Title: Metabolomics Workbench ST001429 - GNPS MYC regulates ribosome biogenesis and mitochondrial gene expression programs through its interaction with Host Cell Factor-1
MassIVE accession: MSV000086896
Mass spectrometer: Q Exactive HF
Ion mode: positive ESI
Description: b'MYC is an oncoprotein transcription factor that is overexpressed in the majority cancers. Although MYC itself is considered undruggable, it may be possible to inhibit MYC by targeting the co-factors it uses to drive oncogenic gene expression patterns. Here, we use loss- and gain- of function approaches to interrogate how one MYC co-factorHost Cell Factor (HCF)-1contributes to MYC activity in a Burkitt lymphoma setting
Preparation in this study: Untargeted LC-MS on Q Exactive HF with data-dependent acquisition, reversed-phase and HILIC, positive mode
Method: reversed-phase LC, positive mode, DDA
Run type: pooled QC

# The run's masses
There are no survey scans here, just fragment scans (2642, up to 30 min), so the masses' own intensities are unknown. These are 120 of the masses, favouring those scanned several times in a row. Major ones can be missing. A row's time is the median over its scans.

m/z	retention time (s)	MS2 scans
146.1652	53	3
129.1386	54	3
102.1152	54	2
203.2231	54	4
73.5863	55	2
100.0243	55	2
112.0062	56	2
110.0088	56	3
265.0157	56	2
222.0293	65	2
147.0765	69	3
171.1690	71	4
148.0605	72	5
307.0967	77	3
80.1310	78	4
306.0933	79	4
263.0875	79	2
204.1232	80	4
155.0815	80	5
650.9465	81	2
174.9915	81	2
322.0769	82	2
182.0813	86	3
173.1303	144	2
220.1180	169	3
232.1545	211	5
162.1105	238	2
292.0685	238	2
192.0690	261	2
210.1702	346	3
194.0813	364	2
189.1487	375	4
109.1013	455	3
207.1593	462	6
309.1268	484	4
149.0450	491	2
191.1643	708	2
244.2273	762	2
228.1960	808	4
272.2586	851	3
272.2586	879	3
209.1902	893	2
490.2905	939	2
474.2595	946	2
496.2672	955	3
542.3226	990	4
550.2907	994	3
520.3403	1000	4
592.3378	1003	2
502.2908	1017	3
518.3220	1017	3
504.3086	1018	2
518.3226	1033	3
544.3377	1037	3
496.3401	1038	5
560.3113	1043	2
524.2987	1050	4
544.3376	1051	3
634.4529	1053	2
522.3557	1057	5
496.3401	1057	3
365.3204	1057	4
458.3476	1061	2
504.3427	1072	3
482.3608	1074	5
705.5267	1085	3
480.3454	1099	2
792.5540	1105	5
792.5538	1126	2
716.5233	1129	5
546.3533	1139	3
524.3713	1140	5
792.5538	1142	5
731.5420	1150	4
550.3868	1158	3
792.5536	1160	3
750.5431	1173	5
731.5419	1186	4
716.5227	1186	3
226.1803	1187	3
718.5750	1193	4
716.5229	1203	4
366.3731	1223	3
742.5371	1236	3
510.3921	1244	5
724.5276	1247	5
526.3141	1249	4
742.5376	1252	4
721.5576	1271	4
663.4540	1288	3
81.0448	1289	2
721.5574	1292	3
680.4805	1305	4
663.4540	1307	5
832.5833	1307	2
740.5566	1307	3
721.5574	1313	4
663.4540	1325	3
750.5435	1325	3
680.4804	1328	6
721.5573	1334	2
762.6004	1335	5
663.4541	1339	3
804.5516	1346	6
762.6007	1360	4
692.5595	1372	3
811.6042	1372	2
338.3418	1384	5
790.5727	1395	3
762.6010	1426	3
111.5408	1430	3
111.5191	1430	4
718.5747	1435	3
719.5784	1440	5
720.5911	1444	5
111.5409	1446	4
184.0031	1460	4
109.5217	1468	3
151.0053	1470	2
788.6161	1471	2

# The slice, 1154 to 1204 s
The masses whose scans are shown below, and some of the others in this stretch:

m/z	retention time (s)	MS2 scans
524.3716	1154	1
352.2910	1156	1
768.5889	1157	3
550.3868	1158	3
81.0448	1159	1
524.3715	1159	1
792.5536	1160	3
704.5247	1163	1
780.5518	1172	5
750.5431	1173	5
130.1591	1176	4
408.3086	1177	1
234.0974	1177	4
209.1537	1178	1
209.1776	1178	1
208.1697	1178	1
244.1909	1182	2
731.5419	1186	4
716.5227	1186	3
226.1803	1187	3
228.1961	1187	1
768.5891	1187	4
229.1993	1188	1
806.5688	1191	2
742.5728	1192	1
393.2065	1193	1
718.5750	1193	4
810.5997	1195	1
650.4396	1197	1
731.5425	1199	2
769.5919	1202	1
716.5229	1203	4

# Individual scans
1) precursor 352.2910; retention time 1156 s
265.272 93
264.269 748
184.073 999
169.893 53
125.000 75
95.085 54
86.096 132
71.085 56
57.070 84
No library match. No formula scored well. Fragments with one fitting formula: 95.085 C7H11+, 86.096 C5H12N+, 71.085 C5H11+, 57.070 C4H9+.

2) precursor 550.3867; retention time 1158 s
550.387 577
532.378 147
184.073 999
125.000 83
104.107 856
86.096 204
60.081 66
Lipid: LPC 20:1 (C28H56NO7P, [M+H]+). The chain is known only by its carbons and double bonds.
Fragment ions: 550.387 = C28H57NO7P+ (precursor); 532.378 = C28H55NO6P+ (loss of H2O); 184.073 = C5H15NO4P+; 125.000 = C2H6O4P+; 104.107 = C5H14NO+; 86.096 = C5H12N+; 60.081 = C3H10N+

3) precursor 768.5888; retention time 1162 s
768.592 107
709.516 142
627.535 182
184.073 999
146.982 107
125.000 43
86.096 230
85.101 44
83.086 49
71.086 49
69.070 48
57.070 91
Tentative composition C44H83NO7P+.
Fragment ions: 768.592 = C44H83NO7P+ (precursor); 709.516 = C41H74O7P+ (loss of C3H9N); 627.535 = C41H71O4+; 184.073 = C5H15NO4P+; 125.000 = C2H6O4P+; 86.096 = C5H12N+; 85.101 = C6H13+; 83.086 = C6H11+; 71.086 = C5H11+; 69.070 = C5H9+; 57.070 = C4H9+

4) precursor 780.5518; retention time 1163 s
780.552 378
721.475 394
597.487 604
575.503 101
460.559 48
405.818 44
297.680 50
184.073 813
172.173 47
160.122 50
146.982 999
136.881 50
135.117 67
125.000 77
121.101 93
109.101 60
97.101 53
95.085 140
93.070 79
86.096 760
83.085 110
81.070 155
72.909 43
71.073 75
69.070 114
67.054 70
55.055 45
Likely formula C42H80NO8P ([M+Na]+, ion C42H80NNaO8P+).
Fragment ions: 780.552 = C42H80NNaO8P+ (precursor); 575.503 = C37H67O4+; 146.982 = C2H5NaO4P+; 135.117 = C10H15+; 121.101 = C9H13+; 109.101 = C8H13+; 97.101 = C7H13+; 95.085 = C7H11+; 93.070 = C7H9+; 86.096 = C5H12N+; 83.085 = C6H11+; 81.070 = C6H9+; 69.070 = C5H9+; 67.054 = C5H7+; 55.055 = C4H7+

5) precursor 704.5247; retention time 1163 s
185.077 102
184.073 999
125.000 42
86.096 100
[M+H]+ of PC 30:1, C38H74NO8P (rule-based lipid annotation).
Fragment ions: 184.073 = C5H15NO4P+; 125.000 = C2H6O4P+; 86.096 = C5H12N+

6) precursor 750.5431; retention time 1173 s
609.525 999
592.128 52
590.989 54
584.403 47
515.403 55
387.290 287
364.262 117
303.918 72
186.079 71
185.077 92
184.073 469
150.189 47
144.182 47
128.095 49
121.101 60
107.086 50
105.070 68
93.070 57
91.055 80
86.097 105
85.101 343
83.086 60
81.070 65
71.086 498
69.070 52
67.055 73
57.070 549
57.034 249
Composition C43H77NO7P+; not identified further.
Fragment ions: 609.525 = C41H69O3+; 387.290 = C25H39O3+; 364.262 = C18H39NO4P+; 184.073 = C5H15NO4P+; 121.101 = C9H13+; 107.086 = C8H11+; 105.070 = C8H9+; 93.070 = C7H9+; 91.055 = C7H7+; 86.097 = C5H12N+; 85.101 = C6H13+; 83.086 = C6H11+; 81.070 = C6H9+; 71.086 = C5H11+; 69.070 = C5H9+; 67.055 = C5H7+; 57.070 = C4H9+; 57.034 = C3H5O+

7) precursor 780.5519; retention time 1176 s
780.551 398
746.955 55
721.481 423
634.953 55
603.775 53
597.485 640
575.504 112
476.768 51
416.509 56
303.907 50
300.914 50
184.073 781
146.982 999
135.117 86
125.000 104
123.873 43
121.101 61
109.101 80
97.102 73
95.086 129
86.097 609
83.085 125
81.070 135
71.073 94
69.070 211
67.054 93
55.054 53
Likely formula C42H80NO8P ([M+Na]+, ion C42H80NNaO8P+).
Fragment ions: 780.551 = C42H80NNaO8P+ (precursor); 575.504 = C37H67O4+; 146.982 = C2H5NaO4P+; 135.117 = C10H15+; 121.101 = C9H13+; 109.101 = C8H13+; 97.102 = C7H13+; 95.086 = C7H11+; 86.097 = C5H12N+; 83.085 = C6H11+; 81.070 = C6H9+; 69.070 = C5H9+; 67.054 = C5H7+; 55.054 = C4H7+

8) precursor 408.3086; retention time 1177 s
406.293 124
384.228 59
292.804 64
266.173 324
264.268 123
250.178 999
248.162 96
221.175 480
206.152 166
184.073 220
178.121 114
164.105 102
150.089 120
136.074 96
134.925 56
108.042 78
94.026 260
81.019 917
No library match. Tentative formulas, best first: C22H43NNaO4+, score 0.09.

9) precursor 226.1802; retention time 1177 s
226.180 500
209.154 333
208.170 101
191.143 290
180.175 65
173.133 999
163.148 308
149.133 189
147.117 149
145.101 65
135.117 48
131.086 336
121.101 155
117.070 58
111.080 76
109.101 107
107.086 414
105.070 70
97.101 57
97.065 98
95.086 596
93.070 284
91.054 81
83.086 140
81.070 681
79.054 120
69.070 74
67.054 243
Composition C13H24NO2+; not identified further.
Fragment ions: 226.180 = C13H24NO2+ (precursor); 209.154 = C13H21O2+ (loss of NH3); 208.170 = C13H22NO+ (loss of H2O); 191.143 = C13H19O+ (loss of H2O + NH3); 180.175 = C12H22N+ (loss of CH2O2); 173.133 = C13H17+ (loss of 2 H2O + NH3); 163.148 = C12H19+ (loss of CH5NO2); 149.133 = C11H17+ (loss of C2H7NO2); 147.117 = C11H15+; 145.101 = C11H13+; 135.117 = C10H15+ (loss of C3H9NO2); 131.086 = C10H11+; 121.101 = C9H13+; 117.070 = C9H9+; 111.080 = C7H11O+; 109.101 = C8H13+; 107.086 = C8H11+; 105.070 = C8H9+; 97.101 = C7H13+; 97.065 = C6H9O+; 95.086 = C7H11+; 93.070 = C7H9+; 91.054 = C7H7+; 83.086 = C6H11+; 81.070 = C6H9+; 79.054 = C6H7+; 69.070 = C5H9+; 67.054 = C5H7+

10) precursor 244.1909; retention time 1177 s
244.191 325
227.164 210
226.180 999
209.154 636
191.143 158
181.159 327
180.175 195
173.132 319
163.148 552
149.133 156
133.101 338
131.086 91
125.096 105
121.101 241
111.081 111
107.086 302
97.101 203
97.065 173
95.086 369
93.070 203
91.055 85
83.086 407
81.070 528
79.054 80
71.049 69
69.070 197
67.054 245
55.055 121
Composition C13H26NO3+; not identified further.
Fragment ions: 244.191 = C13H26NO3+ (precursor); 227.164 = C13H23O3+ (loss of NH3); 226.180 = C13H24NO2+ (loss of H2O); 209.154 = C13H21O2+ (loss of H2O + NH3); 191.143 = C13H19O+ (loss of 2 H2O + NH3); 181.159 = C12H21O+ (loss of CH5NO2); 180.175 = C12H22N+ (loss of CH2O2 + H2O); 173.132 = C13H17+; 163.148 = C12H19+; 149.133 = C11H17+; 133.101 = C10H13+; 131.086 = C10H11+; 125.096 = C8H13O+; 121.101 = C9H13+; 111.081 = C7H11O+; 107.086 = C8H11+; 97.101 = C7H13+; 97.065 = C6H9O+; 95.086 = C7H11+; 93.070 = C7H9+; 91.055 = C7H7+; 83.086 = C6H11+; 81.070 = C6H9+; 79.054 = C6H7+; 71.049 = C4H7O+; 69.070 = C5H9+; 67.054 = C5H7+; 55.055 = C4H7+
Structure candidates for C13H25NO3 [M+H]+, most likely first: 0.13 13-amino-13-oxotridecanoic acid, NC(=O)CCCCCCCCCCCC(=O)O (in silico); 0.87 other

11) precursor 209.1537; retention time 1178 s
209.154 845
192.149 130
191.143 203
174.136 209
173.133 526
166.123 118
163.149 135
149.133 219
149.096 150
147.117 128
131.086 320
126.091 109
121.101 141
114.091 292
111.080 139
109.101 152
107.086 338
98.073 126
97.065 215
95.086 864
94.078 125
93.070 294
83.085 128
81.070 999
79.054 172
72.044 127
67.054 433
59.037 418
Composition C13H21O2+; not identified further.
Fragment ions: 209.154 = C13H21O2+ (precursor); 191.143 = C13H19O+ (loss of H2O); 173.133 = C13H17+ (loss of 2 H2O); 163.149 = C12H19+ (loss of CH2O2); 149.133 = C11H17+ (loss of C2H4O2); 149.096 = C10H13O+ (loss of C3H8O); 147.117 = C11H15+ (loss of C2H6O2); 131.086 = C10H11+; 121.101 = C9H13+ (loss of C4H8O2); 111.080 = C7H11O+ (loss of C6H10O); 109.101 = C8H13+; 107.086 = C8H11+; 97.065 = C6H9O+; 95.086 = C7H11+; 93.070 = C7H9+; 83.085 = C6H11+; 81.070 = C6H9+; 79.054 = C6H7+; 67.054 = C5H7+

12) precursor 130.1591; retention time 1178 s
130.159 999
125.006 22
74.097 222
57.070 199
Composition C8H20N+; not identified further.
Fragment ions: 130.159 = C8H20N+ (precursor); 74.097 = C4H12N+ (loss of C4H8); 57.070 = C4H9+ (loss of C4H11N)

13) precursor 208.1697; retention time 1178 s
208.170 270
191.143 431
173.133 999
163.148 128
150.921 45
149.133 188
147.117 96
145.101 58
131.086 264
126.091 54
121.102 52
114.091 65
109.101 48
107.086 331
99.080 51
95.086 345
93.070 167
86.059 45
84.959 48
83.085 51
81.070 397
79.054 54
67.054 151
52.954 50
Composition C13H22NO+; not identified further.
Fragment ions: 208.170 = C13H22NO+ (precursor); 191.143 = C13H19O+ (loss of NH3); 173.133 = C13H17+ (loss of H2O + NH3); 163.148 = C12H19+ (loss of CH3NO); 149.133 = C11H17+ (loss of C2H5NO); 147.117 = C11H15+ (loss of C2H7NO); 145.101 = C11H13+; 131.086 = C10H11+; 126.091 = C7H12NO+ (loss of C6H10); 121.102 = C9H13+ (loss of C4H9NO); 114.091 = C6H12NO+ (loss of C7H10); 109.101 = C8H13+ (loss of C5H9NO); 107.086 = C8H11+; 99.080 = C6H11O+; 95.086 = C7H11+; 93.070 = C7H9+; 86.059 = C4H8NO+; 83.085 = C6H11+; 81.070 = C6H9+; 79.054 = C6H7+; 67.054 = C5H7+

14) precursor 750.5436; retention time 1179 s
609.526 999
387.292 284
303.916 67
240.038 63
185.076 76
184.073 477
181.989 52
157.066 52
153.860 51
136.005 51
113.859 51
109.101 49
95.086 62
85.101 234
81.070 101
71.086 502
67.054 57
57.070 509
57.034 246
Composition C43H77NO7P+; not identified further.
Fragment ions: 609.526 = C41H69O3+; 387.292 = C28H37N+•; 184.073 = C5H15NO4P+; 109.101 = C8H13+; 95.086 = C7H11+; 85.101 = C6H13+; 81.070 = C6H9+; 71.086 = C5H11+; 67.054 = C5H7+; 57.070 = C4H9+; 57.034 = C3H5O+

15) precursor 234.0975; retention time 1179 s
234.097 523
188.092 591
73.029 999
Composition C9H16NO6+; not identified further.
Fragment ions: 234.097 = C9H16NO6+ (precursor); 188.092 = C8H14NO4+ (loss of CH2O2); 73.029 = C3H5O2+
Structure candidates for C9H15NO6 [M+H]+, most likely first: 0.42 2-[bis(2-formyloxyethyl)amino]ethyl formate, O=COCCN(CCOC=O)CCOC=O; 0.05 3-[bis(2-formyloxyethyl)amino]propanoic acid, O=COCCN(CCOC=O)CCC(=O)O; 0.04 3-[bis(2-carboxyethyl)amino]propanoic acid, O=C(O)CCN(CCC(=O)O)CCC(=O)O; 0.49 other

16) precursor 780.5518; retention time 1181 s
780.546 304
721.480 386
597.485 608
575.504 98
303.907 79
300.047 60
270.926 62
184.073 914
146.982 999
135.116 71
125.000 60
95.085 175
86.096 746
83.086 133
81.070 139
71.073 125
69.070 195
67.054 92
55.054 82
Composition C42H80NNaO8P+; not identified further. Likely class: Glycerophospholipids.
Fragment ions: 780.546 = C42H80NNaO8P+ (precursor); 721.480 = C39H71NaO8P+ (loss of C3H9N); 575.504 = C37H67O4+; 146.982 = C2H5NaO4P+; 135.116 = C10H15+; 95.085 = C7H11+; 86.096 = C5H12N+; 83.086 = C6H11+; 81.070 = C6H9+; 69.070 = C5H9+; 67.054 = C5H7+; 55.054 = C4H7+

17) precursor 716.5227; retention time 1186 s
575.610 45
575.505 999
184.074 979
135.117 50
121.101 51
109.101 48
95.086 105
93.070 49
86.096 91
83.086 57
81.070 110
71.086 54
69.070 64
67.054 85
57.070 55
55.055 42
Composition C39H75NO8P+; not identified further.
Fragment ions: 575.505 = C37H67O4+; 184.074 = C5H15NO4P+; 135.117 = C10H15+; 121.101 = C9H13+; 109.101 = C8H13+; 95.086 = C7H11+; 93.070 = C7H9+; 86.096 = C5H12N+; 83.086 = C6H11+; 81.070 = C6H9+; 71.086 = C5H11+; 69.070 = C5H9+; 67.054 = C5H7+; 57.070 = C4H9+; 55.055 = C4H7+

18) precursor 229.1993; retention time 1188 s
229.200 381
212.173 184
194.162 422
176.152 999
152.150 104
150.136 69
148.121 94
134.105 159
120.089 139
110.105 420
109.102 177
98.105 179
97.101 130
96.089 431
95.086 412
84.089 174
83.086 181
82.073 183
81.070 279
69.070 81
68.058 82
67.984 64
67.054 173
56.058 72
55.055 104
Composition C13H26NO2+; not identified further. The selected precursor is its M+1 isotope peak.

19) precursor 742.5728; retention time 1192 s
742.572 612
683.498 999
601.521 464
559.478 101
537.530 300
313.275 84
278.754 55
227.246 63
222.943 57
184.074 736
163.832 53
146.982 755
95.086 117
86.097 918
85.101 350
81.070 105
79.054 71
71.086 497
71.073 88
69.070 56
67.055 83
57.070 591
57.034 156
Tentative composition C40H82NNaO7P+.
Fragment ions: 742.572 = C40H82NNaO7P+ (precursor); 683.498 = C37H73NaO7P+ (loss of C3H9N); 601.521 = C39H69O4+; 313.275 = C19H37O3+; 146.982 = C2H5NaO4P+; 95.086 = C7H11+; 86.097 = C5H12N+; 85.101 = C6H13+; 81.070 = C6H9+; 79.054 = C6H7+; 71.086 = C5H11+; 69.070 = C5H9+; 67.055 = C5H7+; 57.070 = C4H9+; 57.034 = C3H5O+

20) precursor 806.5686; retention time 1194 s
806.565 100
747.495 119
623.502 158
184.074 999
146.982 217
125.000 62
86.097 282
Tentative composition C44H82NNaO8P+. Likely class: Glycerophospholipids.
Fragment ions: 806.565 = C44H82NNaO8P+ (precursor); 747.495 = C41H73NaO8P+ (loss of C3H9N); 146.982 = C2H5NaO4P+; 86.097 = C5H12N+

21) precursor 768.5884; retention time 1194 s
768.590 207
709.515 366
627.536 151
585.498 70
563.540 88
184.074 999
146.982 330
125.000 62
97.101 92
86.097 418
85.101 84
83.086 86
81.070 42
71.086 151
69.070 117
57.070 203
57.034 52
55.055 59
Tentative composition C42H84NNaO7P+.
Fragment ions: 768.590 = C42H84NNaO7P+ (precursor); 709.515 = C39H75NaO7P+ (loss of C3H9N); 627.536 = C41H71O4+; 585.498 = C33H71NaO4P+; 563.540 = C37H71O3+; 146.982 = C2H5NaO4P+; 97.101 = C7H13+; 86.097 = C5H12N+; 85.101 = C6H13+; 83.086 = C6H11+; 81.070 = C6H9+; 71.086 = C5H11+; 69.070 = C5H9+; 57.070 = C4H9+; 57.034 = C3H5O+; 55.055 = C4H7+

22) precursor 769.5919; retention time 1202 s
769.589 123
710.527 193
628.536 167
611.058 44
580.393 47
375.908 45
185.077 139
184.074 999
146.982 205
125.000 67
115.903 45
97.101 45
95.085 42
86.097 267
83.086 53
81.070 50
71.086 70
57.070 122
Probably PC O-36:4, C44H82NO7P, as [M+H]+. The selected precursor is its M+1 isotope peak.

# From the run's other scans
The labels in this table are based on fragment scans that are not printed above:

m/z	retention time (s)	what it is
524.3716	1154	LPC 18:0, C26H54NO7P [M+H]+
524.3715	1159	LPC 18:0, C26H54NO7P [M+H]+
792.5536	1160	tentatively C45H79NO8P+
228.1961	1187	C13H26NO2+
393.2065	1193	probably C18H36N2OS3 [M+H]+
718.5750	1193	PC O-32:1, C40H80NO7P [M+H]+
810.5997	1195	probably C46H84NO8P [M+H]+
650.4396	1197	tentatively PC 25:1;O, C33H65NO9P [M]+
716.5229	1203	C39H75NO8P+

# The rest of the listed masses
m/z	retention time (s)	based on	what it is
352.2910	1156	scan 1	unassigned
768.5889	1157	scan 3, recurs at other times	tentatively C44H83NO7P+ (perhaps background, or a peak's tail)
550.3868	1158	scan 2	LPC 20:1, C28H56NO7P [M+H]+
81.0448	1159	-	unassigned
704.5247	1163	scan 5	PC 30:1, C38H74NO8P [M+H]+
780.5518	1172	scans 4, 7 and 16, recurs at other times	probably C42H80NO8P [M+Na]+ (perhaps background, or a peak's tail)
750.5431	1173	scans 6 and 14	C43H77NO7P+
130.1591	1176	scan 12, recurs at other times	C8H20N+ (perhaps background, or a peak's tail)
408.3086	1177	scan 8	unassigned
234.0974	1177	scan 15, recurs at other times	C9H16NO6+ (perhaps background, or a peak's tail)
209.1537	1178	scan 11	C13H21O2+
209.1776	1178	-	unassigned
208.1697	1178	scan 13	C13H22NO+
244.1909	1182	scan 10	C13H26NO3+
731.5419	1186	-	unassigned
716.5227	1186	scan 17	C39H75NO8P+
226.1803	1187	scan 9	C13H24NO2+
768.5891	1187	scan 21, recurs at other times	tentatively C42H84NNaO7P+ (perhaps background, or a peak's tail)
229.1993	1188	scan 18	perhaps an isotope peak of C13H26NO2+
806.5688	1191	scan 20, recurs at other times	tentatively C44H82NNaO8P+ (perhaps background, or a peak's tail)
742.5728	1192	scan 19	tentatively C40H82NNaO7P+
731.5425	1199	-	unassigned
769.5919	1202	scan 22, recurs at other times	perhaps an isotope peak of C44H83NO7P+ (perhaps background, or a peak's tail)